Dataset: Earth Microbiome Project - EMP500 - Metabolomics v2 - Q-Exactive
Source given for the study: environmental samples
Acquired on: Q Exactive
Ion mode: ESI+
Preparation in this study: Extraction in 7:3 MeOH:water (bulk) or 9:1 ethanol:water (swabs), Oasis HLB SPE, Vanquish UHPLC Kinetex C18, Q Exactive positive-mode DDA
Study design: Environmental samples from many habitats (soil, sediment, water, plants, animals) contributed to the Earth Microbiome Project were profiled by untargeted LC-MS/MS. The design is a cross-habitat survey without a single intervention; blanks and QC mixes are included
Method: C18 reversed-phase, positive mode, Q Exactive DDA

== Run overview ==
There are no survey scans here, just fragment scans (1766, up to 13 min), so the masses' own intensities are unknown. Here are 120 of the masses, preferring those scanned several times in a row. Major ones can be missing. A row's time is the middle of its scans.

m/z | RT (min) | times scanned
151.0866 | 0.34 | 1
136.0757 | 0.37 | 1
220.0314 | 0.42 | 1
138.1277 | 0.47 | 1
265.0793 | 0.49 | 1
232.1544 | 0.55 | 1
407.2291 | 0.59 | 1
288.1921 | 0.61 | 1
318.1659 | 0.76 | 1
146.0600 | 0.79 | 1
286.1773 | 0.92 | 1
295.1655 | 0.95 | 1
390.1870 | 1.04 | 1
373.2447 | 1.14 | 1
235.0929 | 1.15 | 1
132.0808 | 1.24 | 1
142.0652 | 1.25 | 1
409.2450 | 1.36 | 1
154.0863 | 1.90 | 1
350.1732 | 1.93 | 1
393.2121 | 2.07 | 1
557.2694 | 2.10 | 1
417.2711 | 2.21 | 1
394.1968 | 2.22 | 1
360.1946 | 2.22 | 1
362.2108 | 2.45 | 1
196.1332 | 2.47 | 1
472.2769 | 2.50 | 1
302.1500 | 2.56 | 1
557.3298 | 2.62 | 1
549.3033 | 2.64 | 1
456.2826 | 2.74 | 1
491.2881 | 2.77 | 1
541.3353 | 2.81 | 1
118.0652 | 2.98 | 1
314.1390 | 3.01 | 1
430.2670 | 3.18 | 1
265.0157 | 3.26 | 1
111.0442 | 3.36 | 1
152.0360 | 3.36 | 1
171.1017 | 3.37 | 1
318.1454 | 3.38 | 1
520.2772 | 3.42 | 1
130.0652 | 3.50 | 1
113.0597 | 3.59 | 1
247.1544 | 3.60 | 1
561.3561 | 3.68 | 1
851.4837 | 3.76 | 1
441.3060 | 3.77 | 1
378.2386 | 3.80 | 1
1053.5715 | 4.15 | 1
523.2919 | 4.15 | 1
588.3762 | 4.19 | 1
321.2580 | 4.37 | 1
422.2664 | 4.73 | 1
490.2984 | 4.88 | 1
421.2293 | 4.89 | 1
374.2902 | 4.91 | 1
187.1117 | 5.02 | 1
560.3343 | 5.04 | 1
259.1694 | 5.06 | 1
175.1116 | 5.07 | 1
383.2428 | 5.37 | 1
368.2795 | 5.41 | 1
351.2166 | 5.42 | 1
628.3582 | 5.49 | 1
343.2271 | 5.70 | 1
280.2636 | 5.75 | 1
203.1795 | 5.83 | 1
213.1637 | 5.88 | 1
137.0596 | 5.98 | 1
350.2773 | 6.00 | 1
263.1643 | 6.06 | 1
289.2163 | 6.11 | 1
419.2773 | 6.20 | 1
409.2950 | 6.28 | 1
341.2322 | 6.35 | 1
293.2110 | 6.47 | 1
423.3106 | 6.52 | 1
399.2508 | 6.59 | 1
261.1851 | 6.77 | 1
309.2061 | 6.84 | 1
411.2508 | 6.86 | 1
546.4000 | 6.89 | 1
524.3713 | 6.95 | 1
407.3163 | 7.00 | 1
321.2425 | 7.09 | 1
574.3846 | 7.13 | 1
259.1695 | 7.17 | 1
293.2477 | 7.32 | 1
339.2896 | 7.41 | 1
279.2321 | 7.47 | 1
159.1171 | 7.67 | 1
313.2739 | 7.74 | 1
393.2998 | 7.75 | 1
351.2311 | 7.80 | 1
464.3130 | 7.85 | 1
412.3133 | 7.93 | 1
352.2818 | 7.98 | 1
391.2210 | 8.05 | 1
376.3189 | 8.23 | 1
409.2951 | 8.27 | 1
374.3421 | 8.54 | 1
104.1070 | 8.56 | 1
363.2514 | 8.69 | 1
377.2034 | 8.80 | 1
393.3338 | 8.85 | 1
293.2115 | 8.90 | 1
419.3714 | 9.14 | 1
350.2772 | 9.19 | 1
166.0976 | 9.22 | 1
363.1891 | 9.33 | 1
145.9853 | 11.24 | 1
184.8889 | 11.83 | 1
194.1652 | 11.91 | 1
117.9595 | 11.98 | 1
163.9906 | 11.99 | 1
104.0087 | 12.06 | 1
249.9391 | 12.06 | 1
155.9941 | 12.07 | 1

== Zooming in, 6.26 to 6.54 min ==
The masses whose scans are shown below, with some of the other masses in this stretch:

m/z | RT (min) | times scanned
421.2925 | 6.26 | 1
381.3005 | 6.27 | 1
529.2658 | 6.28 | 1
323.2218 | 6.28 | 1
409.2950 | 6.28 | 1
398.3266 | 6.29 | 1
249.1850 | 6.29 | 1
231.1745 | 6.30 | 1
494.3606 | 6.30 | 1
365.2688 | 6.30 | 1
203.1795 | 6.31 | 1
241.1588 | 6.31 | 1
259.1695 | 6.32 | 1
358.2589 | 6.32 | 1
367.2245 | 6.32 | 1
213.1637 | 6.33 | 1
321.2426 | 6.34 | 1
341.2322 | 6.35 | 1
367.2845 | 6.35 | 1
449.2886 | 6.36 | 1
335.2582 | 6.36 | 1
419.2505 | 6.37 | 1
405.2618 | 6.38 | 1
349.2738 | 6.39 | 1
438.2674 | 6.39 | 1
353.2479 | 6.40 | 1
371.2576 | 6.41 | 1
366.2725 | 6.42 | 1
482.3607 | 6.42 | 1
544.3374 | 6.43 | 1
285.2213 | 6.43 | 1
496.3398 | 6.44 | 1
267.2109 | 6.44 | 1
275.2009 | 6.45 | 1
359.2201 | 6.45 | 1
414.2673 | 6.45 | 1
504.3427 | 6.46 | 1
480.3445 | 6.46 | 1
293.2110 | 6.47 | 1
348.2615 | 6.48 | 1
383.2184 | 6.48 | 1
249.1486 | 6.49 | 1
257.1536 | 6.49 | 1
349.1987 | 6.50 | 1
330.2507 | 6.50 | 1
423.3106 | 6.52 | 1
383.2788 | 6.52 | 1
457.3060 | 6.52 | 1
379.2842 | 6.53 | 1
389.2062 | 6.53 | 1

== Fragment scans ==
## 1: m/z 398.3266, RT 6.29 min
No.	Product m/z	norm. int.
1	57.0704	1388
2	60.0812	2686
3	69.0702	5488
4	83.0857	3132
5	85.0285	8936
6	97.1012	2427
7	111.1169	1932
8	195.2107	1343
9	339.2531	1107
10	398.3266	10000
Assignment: [M+H]+ of CAR 16:1, C23H43NO4 (rule-based lipid annotation).
Peak assignments:
  m/z 398.3266 C23H44NO4+ precursor
  m/z 339.2531 C20H35O4+ (loss of C3H9N)
  m/z 195.2107 C14H27+
  m/z 111.1169 C8H15+
  m/z 97.1012 C7H13+
  m/z 85.0285 C4H5O2+
  m/z 83.0857 C6H11+
  m/z 69.0702 C5H9+
  m/z 60.0812 C3H10N+
  m/z 57.0704 C4H9+

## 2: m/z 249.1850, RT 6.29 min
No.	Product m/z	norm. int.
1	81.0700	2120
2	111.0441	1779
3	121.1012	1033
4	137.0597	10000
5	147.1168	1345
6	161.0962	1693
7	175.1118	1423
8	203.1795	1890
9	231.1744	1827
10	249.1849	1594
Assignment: Ion formula C16H25O2+; adduct and structure open.
Peak assignments:
  m/z 249.1849 C16H25O2+ precursor
  m/z 231.1744 C16H23O+ (loss of H2O)
  m/z 203.1795 C15H23+ (loss of CH2O2)
  m/z 175.1118 C12H15O+ (loss of C4H10O)
  m/z 161.0962 C11H13O+ (loss of C5H12O)
  m/z 147.1168 C11H15+
  m/z 137.0597 C8H9O2+
  m/z 121.1012 C9H13+
  m/z 111.0441 C6H7O2+
  m/z 81.0700 C6H9+

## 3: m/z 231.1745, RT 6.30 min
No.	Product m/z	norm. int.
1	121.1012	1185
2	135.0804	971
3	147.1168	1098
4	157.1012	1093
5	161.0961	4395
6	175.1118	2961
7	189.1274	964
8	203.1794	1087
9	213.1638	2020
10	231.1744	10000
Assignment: Ion formula C16H23O+; adduct and structure open.
Peak assignments:
  m/z 231.1744 C16H23O+ precursor
  m/z 213.1638 C16H21+ (loss of H2O)
  m/z 203.1794 C15H23+ (loss of CO)
  m/z 189.1274 C13H17O+ (loss of C3H6)
  m/z 175.1118 C12H15O+ (loss of C4H8)
  m/z 161.0961 C11H13O+ (loss of C5H10)
  m/z 157.1012 C12H13+ (loss of C4H10O)
  m/z 147.1168 C11H15+ (loss of C5H8O)
  m/z 135.0804 C9H11O+ (loss of C7H12)
  m/z 121.1012 C9H13+

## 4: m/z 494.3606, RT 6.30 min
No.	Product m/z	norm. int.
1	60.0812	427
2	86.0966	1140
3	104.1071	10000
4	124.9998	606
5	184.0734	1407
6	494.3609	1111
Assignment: [M+H]+ of LPC O-17:1, C25H52NO6P.
Peak assignments:
  m/z 494.3609 C25H53NO6P+ precursor
  m/z 184.0734 C5H15NO4P+
  m/z 124.9998 C2H6O4P+
  m/z 104.1071 C5H14NO+
  m/z 86.0966 C5H12N+
  m/z 60.0812 C3H10N+

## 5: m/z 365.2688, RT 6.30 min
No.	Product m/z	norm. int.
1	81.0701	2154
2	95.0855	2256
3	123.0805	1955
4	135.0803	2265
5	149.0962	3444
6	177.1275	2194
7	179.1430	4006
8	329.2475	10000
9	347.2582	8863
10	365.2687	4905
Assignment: Ion formula C22H37O4+; adduct and structure open.
Peak assignments:
  m/z 365.2687 C22H37O4+ precursor
  m/z 347.2582 C22H35O3+ (loss of H2O)
  m/z 329.2475 C22H33O2+ (loss of 2 H2O)
  m/z 179.1430 C12H19O+
  m/z 177.1275 C12H17O+
  m/z 149.0962 C10H13O+
  m/z 135.0803 C9H11O+
  m/z 123.0805 C8H11O+
  m/z 95.0855 C7H11+
  m/z 81.0701 C6H9+

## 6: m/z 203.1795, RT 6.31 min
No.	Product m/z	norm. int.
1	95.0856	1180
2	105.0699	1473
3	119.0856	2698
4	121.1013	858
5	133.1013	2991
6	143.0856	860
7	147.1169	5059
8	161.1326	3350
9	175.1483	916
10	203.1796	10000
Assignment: Ion formula C15H23+; adduct and structure open.
Peak assignments:
  m/z 203.1796 C15H23+ precursor
  m/z 175.1483 C13H19+ (loss of C2H4)
  m/z 161.1326 C12H17+ (loss of C3H6)
  m/z 147.1169 C11H15+ (loss of C4H8)
  m/z 133.1013 C10H13+ (loss of C5H10)
  m/z 121.1013 C9H13+ (loss of C6H10)
  m/z 119.0856 C9H11+ (loss of C6H12)
  m/z 105.0699 C8H9+ (loss of C7H14)
  m/z 95.0856 C7H11+

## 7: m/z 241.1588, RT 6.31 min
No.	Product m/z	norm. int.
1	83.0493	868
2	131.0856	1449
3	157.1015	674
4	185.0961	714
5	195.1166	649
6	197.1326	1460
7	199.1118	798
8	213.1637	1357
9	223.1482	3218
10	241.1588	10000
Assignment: Ion formula C17H21O+; adduct and structure open.
Peak assignments:
  m/z 241.1588 C17H21O+ precursor
  m/z 223.1482 C17H19+ (loss of H2O)
  m/z 213.1637 C16H21+ (loss of CO)
  m/z 199.1118 C14H15O+ (loss of C3H6)
  m/z 197.1326 C15H17+ (loss of C2H4O)
  m/z 195.1166 C15H15+ (loss of C2H6O)
  m/z 185.0961 C13H13O+ (loss of C4H8)
  m/z 157.1015 C12H13+ (loss of C5H8O)
  m/z 131.0856 C10H11+
  m/z 83.0493 C5H7O+

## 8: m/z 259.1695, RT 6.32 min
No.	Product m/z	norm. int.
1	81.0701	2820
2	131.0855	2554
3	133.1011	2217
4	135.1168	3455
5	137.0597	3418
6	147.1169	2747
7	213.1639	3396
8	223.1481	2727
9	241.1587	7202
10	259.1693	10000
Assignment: Ion formula C17H23O2+; adduct and structure open.
Peak assignments:
  m/z 259.1693 C17H23O2+ precursor
  m/z 241.1587 C17H21O+ (loss of H2O)
  m/z 223.1481 C17H19+ (loss of 2 H2O)
  m/z 213.1639 C16H21+ (loss of CH2O2)
  m/z 147.1169 C11H15+
  m/z 137.0597 C8H9O2+
  m/z 135.1168 C10H15+
  m/z 133.1011 C10H13+
  m/z 131.0855 C10H11+
  m/z 81.0701 C6H9+

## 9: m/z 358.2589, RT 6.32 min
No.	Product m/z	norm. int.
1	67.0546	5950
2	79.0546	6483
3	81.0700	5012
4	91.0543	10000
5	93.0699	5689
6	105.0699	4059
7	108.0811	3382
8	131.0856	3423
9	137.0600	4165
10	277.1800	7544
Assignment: Ion formula C19H36NO5+; adduct and structure open.
Peak assignments:
  m/z 277.1800 C17H25O3+
  m/z 137.0600 C8H9O2+
  m/z 131.0856 C10H11+
  m/z 105.0699 C8H9+
  m/z 93.0699 C7H9+
  m/z 91.0543 C7H7+
  m/z 81.0700 C6H9+
  m/z 79.0546 C6H7+
  m/z 67.0546 C5H7+

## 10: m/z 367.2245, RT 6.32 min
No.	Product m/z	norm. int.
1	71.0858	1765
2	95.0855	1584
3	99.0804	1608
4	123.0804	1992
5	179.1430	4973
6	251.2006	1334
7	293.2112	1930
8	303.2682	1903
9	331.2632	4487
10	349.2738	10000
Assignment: Best ion formula, uncertain: C17H36O6P+. A better scan would help confirm this.
Peak assignments:
  m/z 251.2006 C16H27O2+
  m/z 179.1430 C12H19O+
  m/z 123.0804 C8H11O+
  m/z 99.0804 C6H11O+
  m/z 95.0855 C7H11+
  m/z 71.0858 C5H11+

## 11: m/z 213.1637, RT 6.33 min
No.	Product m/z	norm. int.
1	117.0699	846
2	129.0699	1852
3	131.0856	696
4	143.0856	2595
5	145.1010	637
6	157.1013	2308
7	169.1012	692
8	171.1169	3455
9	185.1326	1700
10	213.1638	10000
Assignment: Ion formula C16H21+; adduct and structure open.
Peak assignments:
  m/z 213.1638 C16H21+ precursor
  m/z 185.1326 C14H17+ (loss of C2H4)
  m/z 171.1169 C13H15+ (loss of C3H6)
  m/z 169.1012 C13H13+ (loss of C3H8)
  m/z 157.1013 C12H13+ (loss of C4H8)
  m/z 145.1010 C11H13+ (loss of C5H8)
  m/z 143.0856 C11H11+ (loss of C5H10)
  m/z 131.0856 C10H11+ (loss of C6H10)
  m/z 129.0699 C10H9+ (loss of C6H12)
  m/z 117.0699 C9H9+ (loss of C7H12)

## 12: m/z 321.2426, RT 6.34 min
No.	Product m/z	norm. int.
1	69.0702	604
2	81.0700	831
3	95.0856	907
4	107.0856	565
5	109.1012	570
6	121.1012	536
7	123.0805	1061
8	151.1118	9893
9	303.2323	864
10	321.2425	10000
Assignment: Ion formula C20H33O3+; adduct and structure open.
Peak assignments:
  m/z 321.2425 C20H33O3+ precursor
  m/z 303.2323 C20H31O2+ (loss of H2O)
  m/z 151.1118 C10H15O+
  m/z 123.0805 C8H11O+
  m/z 121.1012 C9H13+
  m/z 109.1012 C8H13+
  m/z 107.0856 C8H11+
  m/z 95.0856 C7H11+
  m/z 81.0700 C6H9+
  m/z 69.0702 C5H9+

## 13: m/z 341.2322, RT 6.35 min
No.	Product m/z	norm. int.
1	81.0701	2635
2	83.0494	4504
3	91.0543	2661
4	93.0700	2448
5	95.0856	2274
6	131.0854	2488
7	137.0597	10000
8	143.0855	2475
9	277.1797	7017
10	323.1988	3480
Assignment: C19H33O5+; most likely C19H32O5 as [M+H]+. No structure assigned.
Peak assignments:
  m/z 277.1797 C17H25O3+
  m/z 143.0855 C11H11+
  m/z 137.0597 C8H9O2+
  m/z 131.0854 C10H11+
  m/z 95.0856 C7H11+
  m/z 93.0700 C7H9+
  m/z 91.0543 C7H7+
  m/z 83.0494 C5H7O+
  m/z 81.0701 C6H9+

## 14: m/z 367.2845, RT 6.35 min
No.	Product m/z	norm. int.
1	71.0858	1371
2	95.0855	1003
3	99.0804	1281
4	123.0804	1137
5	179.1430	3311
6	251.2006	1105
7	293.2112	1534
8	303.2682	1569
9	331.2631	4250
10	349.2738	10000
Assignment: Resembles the [M+H]+ spectrum of FA 18:2;O (m/z 297.2424); the precursor differs by +C4H6O. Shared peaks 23, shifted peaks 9. Formula C22H38O4, [M+H]+. The scaffold is a hypothesis.
Peak assignments:
  m/z 349.2738 C22H37O3+ (loss of H2O)
  m/z 331.2631 C22H35O2+ (loss of 2 H2O)
  m/z 303.2682 C21H35O+ (loss of CH2O2 + H2O)
  m/z 293.2112 C18H29O3+ (loss of C4H10O)
  m/z 251.2006 C16H27O2+
  m/z 179.1430 C12H19O+
  m/z 99.0804 C6H11O+
  m/z 95.0855 C7H11+

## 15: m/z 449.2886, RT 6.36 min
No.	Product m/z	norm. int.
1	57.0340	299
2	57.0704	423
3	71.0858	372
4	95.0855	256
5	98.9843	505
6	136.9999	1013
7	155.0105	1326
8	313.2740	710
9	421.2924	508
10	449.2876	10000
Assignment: Best ion formula, uncertain: C26H41O6+. A better scan would help confirm this.

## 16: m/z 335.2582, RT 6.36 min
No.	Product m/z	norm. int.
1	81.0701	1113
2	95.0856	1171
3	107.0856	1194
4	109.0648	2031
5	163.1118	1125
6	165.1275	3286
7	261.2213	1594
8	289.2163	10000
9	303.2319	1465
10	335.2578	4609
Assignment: Ion formula C21H35O3+; adduct and structure open.
Peak assignments:
  m/z 335.2578 C21H35O3+ precursor
  m/z 303.2319 C20H31O2+ (loss of CH4O)
  m/z 289.2163 C19H29O2+ (loss of C2H6O)
  m/z 261.2213 C18H29O+ (loss of C3H6O2)
  m/z 165.1275 C11H17O+
  m/z 163.1118 C11H15O+
  m/z 109.0648 C7H9O+
  m/z 107.0856 C8H11+
  m/z 95.0856 C7H11+
  m/z 81.0701 C6H9+

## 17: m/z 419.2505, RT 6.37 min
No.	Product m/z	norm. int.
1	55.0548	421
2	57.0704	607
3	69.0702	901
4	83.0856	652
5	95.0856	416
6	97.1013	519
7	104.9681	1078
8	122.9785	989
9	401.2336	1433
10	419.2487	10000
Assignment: Small ions: 97.1013 C7H13+, 95.0856 C7H11+, 83.0856 C6H11+, 69.0702 C5H9+, 57.0704 C4H9+, 55.0548 C4H7+. No confident formula. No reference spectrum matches.

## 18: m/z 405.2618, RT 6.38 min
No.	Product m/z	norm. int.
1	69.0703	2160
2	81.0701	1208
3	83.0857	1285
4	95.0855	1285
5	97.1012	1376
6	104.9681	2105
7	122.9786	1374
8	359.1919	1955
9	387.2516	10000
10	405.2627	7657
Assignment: Neutral losses: H2O to 387.2516. Small ions: 97.1012 C7H13+, 95.0855 C7H11+, 83.0857 C6H11+, 81.0701 C6H9+, 69.0703 C5H9+. Tentative formulas, best first: C22H38NaO5+, score 0.32. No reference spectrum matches. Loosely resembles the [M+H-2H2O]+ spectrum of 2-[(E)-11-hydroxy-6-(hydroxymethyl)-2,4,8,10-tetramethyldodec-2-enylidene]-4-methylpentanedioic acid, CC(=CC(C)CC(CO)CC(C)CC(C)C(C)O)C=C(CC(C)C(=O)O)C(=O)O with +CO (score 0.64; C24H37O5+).

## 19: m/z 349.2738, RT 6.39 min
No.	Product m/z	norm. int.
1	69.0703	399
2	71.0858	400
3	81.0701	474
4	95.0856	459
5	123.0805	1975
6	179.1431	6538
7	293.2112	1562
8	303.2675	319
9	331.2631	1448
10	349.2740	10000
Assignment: Ion formula C22H37O3+; adduct and structure open.
Peak assignments:
  m/z 349.2740 C22H37O3+ precursor
  m/z 331.2631 C22H35O2+ (loss of H2O)
  m/z 303.2675 C21H35O+ (loss of CH2O2)
  m/z 293.2112 C18H29O3+ (loss of C4H8)
  m/z 179.1431 C12H19O+
  m/z 123.0805 C8H11O+
  m/z 95.0856 C7H11+
  m/z 81.0701 C6H9+
  m/z 71.0858 C5H11+
  m/z 69.0703 C5H9+

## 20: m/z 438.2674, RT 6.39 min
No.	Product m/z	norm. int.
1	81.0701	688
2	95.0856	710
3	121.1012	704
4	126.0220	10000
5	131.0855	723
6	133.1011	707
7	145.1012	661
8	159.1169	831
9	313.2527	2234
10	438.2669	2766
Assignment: A weak lead: FA 22:5 amide of taurine, C24H39NO4S, [M+H]+.
Peak assignments:
  m/z 438.2669 C24H40NO4S+ precursor
  m/z 313.2527 C22H33O+
  m/z 159.1169 C12H15+
  m/z 145.1012 C11H13+
  m/z 133.1011 C10H13+
  m/z 131.0855 C10H11+
  m/z 126.0220 C2H8NO3S+
  m/z 121.1012 C9H13+
  m/z 95.0856 C7H11+
  m/z 81.0701 C6H9+

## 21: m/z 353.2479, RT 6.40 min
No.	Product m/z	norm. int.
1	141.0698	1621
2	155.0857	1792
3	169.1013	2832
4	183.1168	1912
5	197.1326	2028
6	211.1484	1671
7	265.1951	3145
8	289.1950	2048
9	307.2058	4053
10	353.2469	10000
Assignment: Ion formula C24H33O2+; adduct and structure open.
Peak assignments:
  m/z 353.2469 C24H33O2+ precursor
  m/z 307.2058 C22H27O+ (loss of C2H6O)
  m/z 289.1950 C22H25+
  m/z 265.1951 C20H25+ (loss of C4H8O2)
  m/z 211.1484 C16H19+
  m/z 197.1326 C15H17+
  m/z 183.1168 C14H15+
  m/z 169.1013 C13H13+
  m/z 155.0857 C12H11+
  m/z 141.0698 C11H9+

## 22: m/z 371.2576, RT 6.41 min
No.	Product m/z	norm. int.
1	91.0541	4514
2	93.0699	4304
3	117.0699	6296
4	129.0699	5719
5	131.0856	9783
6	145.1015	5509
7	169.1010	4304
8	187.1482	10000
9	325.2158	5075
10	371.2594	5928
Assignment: Ion formula C24H35O3+; adduct and structure open.
Peak assignments:
  m/z 371.2594 C24H35O3+ precursor
  m/z 325.2158 C22H29O2+ (loss of C2H6O)
  m/z 187.1482 C14H19+
  m/z 169.1010 C13H13+
  m/z 145.1015 C11H13+
  m/z 131.0856 C10H11+
  m/z 129.0699 C10H9+
  m/z 117.0699 C9H9+
  m/z 93.0699 C7H9+
  m/z 91.0541 C7H7+

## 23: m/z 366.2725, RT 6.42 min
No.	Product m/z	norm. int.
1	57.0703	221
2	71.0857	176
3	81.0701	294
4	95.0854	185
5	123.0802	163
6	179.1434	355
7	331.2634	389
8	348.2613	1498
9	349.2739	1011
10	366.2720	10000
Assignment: Best ion formula, uncertain: C18H37N3NaO3+.
Peak assignments:
  m/z 366.2720 C18H37N3NaO3+ precursor
  m/z 348.2613 C18H35N3NaO2+ (loss of H2O)
  m/z 179.1434 C12H19O+
  m/z 123.0802 C8H11O+
  m/z 95.0854 C7H11+
  m/z 81.0701 C6H9+
  m/z 71.0857 C5H11+
  m/z 57.0703 C4H9+

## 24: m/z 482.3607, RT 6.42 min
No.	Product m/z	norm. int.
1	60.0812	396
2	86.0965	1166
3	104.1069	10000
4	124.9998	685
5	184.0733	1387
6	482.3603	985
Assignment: LPC O-16:0, C24H52NO6P, [M+H]+ (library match). Branching and the place of the chain on the backbone are not determined.
Peak assignments:
  m/z 482.3603 C24H53NO6P+ precursor
  m/z 184.0733 C5H15NO4P+
  m/z 124.9998 C2H6O4P+
  m/z 104.1069 C5H14NO+
  m/z 86.0965 C5H12N+
  m/z 60.0812 C3H10N+

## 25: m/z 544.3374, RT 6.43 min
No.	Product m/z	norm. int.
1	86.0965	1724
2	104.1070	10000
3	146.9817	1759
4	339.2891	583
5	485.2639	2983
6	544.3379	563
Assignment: C26H52NO7P, seen as [M+Na]+: LPC 18:1.
Peak assignments:
  m/z 544.3379 C26H52NNaO7P+ precursor
  m/z 485.2639 C23H43NaO7P+ (loss of C3H9N)
  m/z 339.2891 C21H39O3+
  m/z 146.9817 C2H5NaO4P+
  m/z 104.1070 C5H14NO+
  m/z 86.0965 C5H12N+

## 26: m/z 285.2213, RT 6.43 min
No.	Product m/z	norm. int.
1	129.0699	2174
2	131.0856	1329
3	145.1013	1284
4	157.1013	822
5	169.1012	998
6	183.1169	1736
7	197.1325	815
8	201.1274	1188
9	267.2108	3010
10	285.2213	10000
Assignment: Ion formula C20H29O+; adduct and structure open.
Peak assignments:
  m/z 285.2213 C20H29O+ precursor
  m/z 267.2108 C20H27+ (loss of H2O)
  m/z 201.1274 C14H17O+ (loss of C6H12)
  m/z 197.1325 C15H17+ (loss of C5H12O)
  m/z 183.1169 C14H15+
  m/z 169.1012 C13H13+
  m/z 157.1013 C12H13+
  m/z 145.1013 C11H13+
  m/z 131.0856 C10H11+
  m/z 129.0699 C10H9+

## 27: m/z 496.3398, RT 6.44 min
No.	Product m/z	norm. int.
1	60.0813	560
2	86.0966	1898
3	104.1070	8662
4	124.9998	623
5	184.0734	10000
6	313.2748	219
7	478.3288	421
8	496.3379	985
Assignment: Lipid: LPC 16:0 (C24H50NO7P, [M+H]+).
Peak assignments:
  m/z 496.3379 C24H51NO7P+ precursor
  m/z 478.3288 C24H49NO6P+ (loss of H2O)
  m/z 184.0734 C5H15NO4P+
  m/z 124.9998 C2H6O4P+
  m/z 104.1070 C5H14NO+
  m/z 86.0966 C5H12N+
  m/z 60.0813 C3H10N+

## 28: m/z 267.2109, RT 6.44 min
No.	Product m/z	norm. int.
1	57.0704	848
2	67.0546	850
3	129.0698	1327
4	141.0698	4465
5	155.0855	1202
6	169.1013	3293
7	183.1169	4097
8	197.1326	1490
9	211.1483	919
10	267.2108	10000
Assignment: Ion formula C20H27+; adduct and structure open.
Peak assignments:
  m/z 267.2108 C20H27+ precursor
  m/z 211.1483 C16H19+ (loss of C4H8)
  m/z 197.1326 C15H17+ (loss of C5H10)
  m/z 183.1169 C14H15+ (loss of C6H12)
  m/z 169.1013 C13H13+ (loss of C7H14)
  m/z 155.0855 C12H11+
  m/z 141.0698 C11H9+
  m/z 129.0698 C10H9+
  m/z 67.0546 C5H7+
  m/z 57.0704 C4H9+

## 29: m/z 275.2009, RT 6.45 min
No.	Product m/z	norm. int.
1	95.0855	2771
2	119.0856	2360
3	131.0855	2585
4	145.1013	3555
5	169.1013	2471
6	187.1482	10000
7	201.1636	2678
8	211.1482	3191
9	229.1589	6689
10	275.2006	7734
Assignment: Ion formula C18H27O2+; adduct and structure open.
Peak assignments:
  m/z 275.2006 C18H27O2+ precursor
  m/z 229.1589 C16H21O+ (loss of C2H6O)
  m/z 211.1482 C16H19+
  m/z 201.1636 C15H21+ (loss of C3H6O2)
  m/z 187.1482 C14H19+ (loss of C4H8O2)
  m/z 145.1013 C11H13+
  m/z 131.0855 C10H11+
  m/z 119.0856 C9H11+
  m/z 95.0855 C7H11+

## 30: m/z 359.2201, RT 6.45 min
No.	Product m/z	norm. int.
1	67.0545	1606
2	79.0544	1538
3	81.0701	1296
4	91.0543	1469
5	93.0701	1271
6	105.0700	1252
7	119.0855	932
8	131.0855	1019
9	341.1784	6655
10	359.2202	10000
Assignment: Best ion formula, uncertain: C22H31O4+.
Peak assignments:
  m/z 359.2202 C22H31O4+ precursor
  m/z 131.0855 C10H11+
  m/z 119.0855 C9H11+
  m/z 105.0700 C8H9+
  m/z 93.0701 C7H9+
  m/z 91.0543 C7H7+
  m/z 81.0701 C6H9+
  m/z 79.0544 C6H7+
  m/z 67.0545 C5H7+

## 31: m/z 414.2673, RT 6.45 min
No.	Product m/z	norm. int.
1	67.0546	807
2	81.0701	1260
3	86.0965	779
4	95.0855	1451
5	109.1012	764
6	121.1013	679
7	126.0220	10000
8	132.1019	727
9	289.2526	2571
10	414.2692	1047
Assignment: A weak lead: FA 20:3 amide of taurine, C22H39NO4S, [M+H]+.
Peak assignments:
  m/z 414.2692 C22H40NO4S+ precursor
  m/z 289.2526 C20H33O+
  m/z 132.1019 C6H14NO2+
  m/z 126.0220 C2H8NO3S+
  m/z 121.1013 C9H13+
  m/z 109.1012 C8H13+
  m/z 95.0855 C7H11+
  m/z 86.0965 C5H12N+
  m/z 81.0701 C6H9+
  m/z 67.0546 C5H7+

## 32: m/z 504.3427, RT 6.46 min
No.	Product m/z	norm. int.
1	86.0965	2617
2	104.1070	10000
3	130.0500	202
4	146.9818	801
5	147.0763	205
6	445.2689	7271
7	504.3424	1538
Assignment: Comes out with scan 24, and the two masses fit one molecule, C24H52NO6P, as [M+H]+ there and [M+Na]+ here. A weak lead: LPC O-16:0, C24H52NO6P, [M+Na]+.
Peak assignments:
  m/z 504.3424 C24H52NNaO6P+ precursor
  m/z 445.2689 C21H43NaO6P+ (loss of C3H9N)
  m/z 146.9818 C2H5NaO4P+
  m/z 104.1070 C5H14NO+
  m/z 86.0965 C5H12N+

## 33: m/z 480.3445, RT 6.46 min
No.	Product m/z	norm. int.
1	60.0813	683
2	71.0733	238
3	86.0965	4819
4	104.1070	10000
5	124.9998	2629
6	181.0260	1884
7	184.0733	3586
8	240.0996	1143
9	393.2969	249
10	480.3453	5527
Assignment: Ion formula C24H51NO6P+; adduct and structure open. Class: Glycerophospholipids.
Peak assignments:
  m/z 480.3453 C24H51NO6P+ precursor
  m/z 240.0996 C8H19NO5P+
  m/z 184.0733 C5H15NO4P+
  m/z 181.0260 C5H10O5P+
  m/z 124.9998 C2H6O4P+
  m/z 104.1070 C5H14NO+
  m/z 86.0965 C5H12N+
  m/z 60.0813 C3H10N+

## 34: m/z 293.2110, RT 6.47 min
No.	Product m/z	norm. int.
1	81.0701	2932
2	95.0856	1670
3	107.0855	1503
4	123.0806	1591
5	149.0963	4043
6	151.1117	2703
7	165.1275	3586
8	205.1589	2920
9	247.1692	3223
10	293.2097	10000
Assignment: Ion formula C18H29O3+; adduct and structure open.
Peak assignments:
  m/z 293.2097 C18H29O3+ precursor
  m/z 247.1692 C16H23O2+ (loss of C2H6O)
  m/z 205.1589 C14H21O+ (loss of C4H8O2)
  m/z 165.1275 C11H17O+
  m/z 151.1117 C10H15O+
  m/z 149.0963 C10H13O+
  m/z 123.0806 C8H11O+
  m/z 107.0855 C8H11+
  m/z 95.0856 C7H11+
  m/z 81.0701 C6H9+

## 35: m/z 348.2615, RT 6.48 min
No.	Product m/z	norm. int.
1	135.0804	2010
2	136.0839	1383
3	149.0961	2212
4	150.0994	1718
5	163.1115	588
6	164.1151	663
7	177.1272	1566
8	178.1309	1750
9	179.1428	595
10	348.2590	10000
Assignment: Ion formula C22H35O3+; adduct and structure open. What was isolated is the M+1 isotope of that ion.

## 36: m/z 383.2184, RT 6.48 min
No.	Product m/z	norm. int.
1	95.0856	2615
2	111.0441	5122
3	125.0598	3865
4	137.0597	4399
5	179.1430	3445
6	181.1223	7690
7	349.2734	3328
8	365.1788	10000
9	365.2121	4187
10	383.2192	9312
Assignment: Best ion formula, uncertain: C22H32NaO4+. A better scan would help confirm this.
Peak assignments:
  m/z 383.2192 C22H32NaO4+ precursor
  m/z 181.1223 C11H17O2+
  m/z 179.1430 C12H19O+
  m/z 137.0597 C8H9O2+
  m/z 125.0598 C7H9O2+
  m/z 111.0441 C6H7O2+
  m/z 95.0856 C7H11+

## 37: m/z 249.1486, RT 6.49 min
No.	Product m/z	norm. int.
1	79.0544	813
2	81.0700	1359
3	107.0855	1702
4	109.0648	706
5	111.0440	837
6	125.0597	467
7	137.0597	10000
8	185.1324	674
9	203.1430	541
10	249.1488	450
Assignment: C15H21O3+; most likely C15H20O3 as [M+H]+. No structure assigned.
Peak assignments:
  m/z 249.1488 C15H21O3+ precursor
  m/z 203.1430 C14H19O+ (loss of CH2O2)
  m/z 185.1324 C14H17+ (loss of CH2O2 + H2O)
  m/z 137.0597 C8H9O2+
  m/z 125.0597 C7H9O2+
  m/z 111.0440 C6H7O2+
  m/z 109.0648 C7H9O+
  m/z 107.0855 C8H11+
  m/z 81.0700 C6H9+
  m/z 79.0544 C6H7+

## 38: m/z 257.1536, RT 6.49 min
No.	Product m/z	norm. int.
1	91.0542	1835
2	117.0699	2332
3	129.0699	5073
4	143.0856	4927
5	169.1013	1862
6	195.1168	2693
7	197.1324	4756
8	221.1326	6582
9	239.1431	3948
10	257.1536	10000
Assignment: Ion formula C17H21O2+; adduct and structure open.
Peak assignments:
  m/z 257.1536 C17H21O2+ precursor
  m/z 239.1431 C17H19O+ (loss of H2O)
  m/z 221.1326 C17H17+ (loss of 2 H2O)
  m/z 197.1324 C15H17+ (loss of C2H4O2)
  m/z 195.1168 C15H15+ (loss of C2H6O2)
  m/z 169.1013 C13H13+ (loss of C4H8O2)
  m/z 143.0856 C11H11+
  m/z 129.0699 C10H9+
  m/z 117.0699 C9H9+
  m/z 91.0542 C7H7+

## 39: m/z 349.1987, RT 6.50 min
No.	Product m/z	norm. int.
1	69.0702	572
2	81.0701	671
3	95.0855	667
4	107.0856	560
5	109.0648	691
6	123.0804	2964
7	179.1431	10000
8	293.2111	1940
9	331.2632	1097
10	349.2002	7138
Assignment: C18H30NaO5+; most likely C18H30O5 as [M+Na]+. No structure assigned.
Peak assignments:
  m/z 349.2002 C18H30NaO5+ precursor
  m/z 179.1431 C12H19O+
  m/z 123.0804 C8H11O+
  m/z 109.0648 C7H9O+
  m/z 107.0856 C8H11+
  m/z 95.0855 C7H11+
  m/z 81.0701 C6H9+
  m/z 69.0702 C5H9+

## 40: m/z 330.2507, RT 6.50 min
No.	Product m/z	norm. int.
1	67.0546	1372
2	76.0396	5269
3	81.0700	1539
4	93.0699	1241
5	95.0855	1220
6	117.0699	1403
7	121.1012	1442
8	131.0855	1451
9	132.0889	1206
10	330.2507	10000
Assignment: Ion formula C22H33O2+; adduct and structure open. What was isolated is the M+1 isotope of that ion.

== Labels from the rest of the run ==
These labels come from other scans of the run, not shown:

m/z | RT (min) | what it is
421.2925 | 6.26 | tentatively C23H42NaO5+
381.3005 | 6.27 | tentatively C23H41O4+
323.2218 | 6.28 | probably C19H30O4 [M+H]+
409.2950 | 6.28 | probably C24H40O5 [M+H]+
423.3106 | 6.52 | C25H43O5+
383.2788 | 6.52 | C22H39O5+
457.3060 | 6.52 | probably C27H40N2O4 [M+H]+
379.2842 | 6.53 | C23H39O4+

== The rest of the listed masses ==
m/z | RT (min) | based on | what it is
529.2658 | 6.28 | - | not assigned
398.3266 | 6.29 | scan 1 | CAR 16:1, C23H43NO4 [M+H]+
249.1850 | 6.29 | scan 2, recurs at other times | C16H25O2+ (perhaps background, or a peak's tail)
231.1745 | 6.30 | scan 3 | C16H23O+
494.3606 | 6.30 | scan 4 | LPC O-17:1, C25H52NO6P [M+H]+
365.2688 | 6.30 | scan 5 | C22H37O4+
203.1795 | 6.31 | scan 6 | C15H23+
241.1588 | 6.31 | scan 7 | C17H21O+
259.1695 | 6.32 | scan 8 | C17H23O2+
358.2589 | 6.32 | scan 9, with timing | probably [M+NH4]+ of the molecule that gives 341.2322 (C19H32O5)
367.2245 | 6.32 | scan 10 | tentatively C17H36O6P+
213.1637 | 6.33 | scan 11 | C16H21+
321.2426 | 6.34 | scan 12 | C20H33O3+
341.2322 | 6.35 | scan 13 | probably C19H32O5 [M+H]+
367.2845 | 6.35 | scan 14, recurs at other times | probably C22H38O4 [M+H]+ (perhaps background, or a peak's tail)
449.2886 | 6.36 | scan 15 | tentatively C26H41O6+
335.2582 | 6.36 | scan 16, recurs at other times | C21H35O3+ (perhaps background, or a peak's tail)
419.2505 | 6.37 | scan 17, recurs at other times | not assigned (perhaps background, or a peak's tail)
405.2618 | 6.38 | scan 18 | not assigned
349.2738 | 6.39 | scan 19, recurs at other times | C22H37O3+ (perhaps background, or a peak's tail)
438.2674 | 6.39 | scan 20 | tentatively FA 22:5 amide of taurine, C24H39NO4S [M+H]+
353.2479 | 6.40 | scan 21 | C24H33O2+
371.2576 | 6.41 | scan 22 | C24H35O3+
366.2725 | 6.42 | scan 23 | tentatively C18H37N3NaO3+
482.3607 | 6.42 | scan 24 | putatively LPC O-16:0, C24H52NO6P [M+H]+
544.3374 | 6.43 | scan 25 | putatively LPC 18:1, C26H52NO7P [M+Na]+
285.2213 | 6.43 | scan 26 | C20H29O+
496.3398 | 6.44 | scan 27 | LPC 16:0, C24H50NO7P [M+H]+
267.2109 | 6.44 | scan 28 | C20H27+
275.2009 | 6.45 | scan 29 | C18H27O2+
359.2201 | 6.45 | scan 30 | tentatively C22H31O4+
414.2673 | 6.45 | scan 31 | tentatively FA 20:3 amide of taurine, C22H39NO4S [M+H]+
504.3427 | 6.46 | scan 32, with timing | probably [M+Na]+ of the molecule that gives 482.3607 (putatively LPC O-16:0)
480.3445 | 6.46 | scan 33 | C24H51NO6P+
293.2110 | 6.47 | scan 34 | C18H29O3+
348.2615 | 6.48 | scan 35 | perhaps an isotope peak of C22H35O3+
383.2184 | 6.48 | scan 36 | tentatively C22H32NaO4+
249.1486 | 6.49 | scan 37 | probably C15H20O3 [M+H]+
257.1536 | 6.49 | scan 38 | C17H21O2+
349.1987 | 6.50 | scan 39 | probably C18H30O5 [M+Na]+
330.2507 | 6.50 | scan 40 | perhaps an isotope peak of C22H33O2+
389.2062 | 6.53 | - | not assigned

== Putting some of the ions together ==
- At 6.35 min, 2 masses probably come from one molecule, C19H32O5: 341.2322 [M+H]+ and 358.2589 [M+NH4]+.
- At 6.42 min, 2 masses probably come from one molecule, putatively LPC O-16:0 (C24H52NO6P): 482.3607 [M+H]+ and 504.3427 [M+Na]+.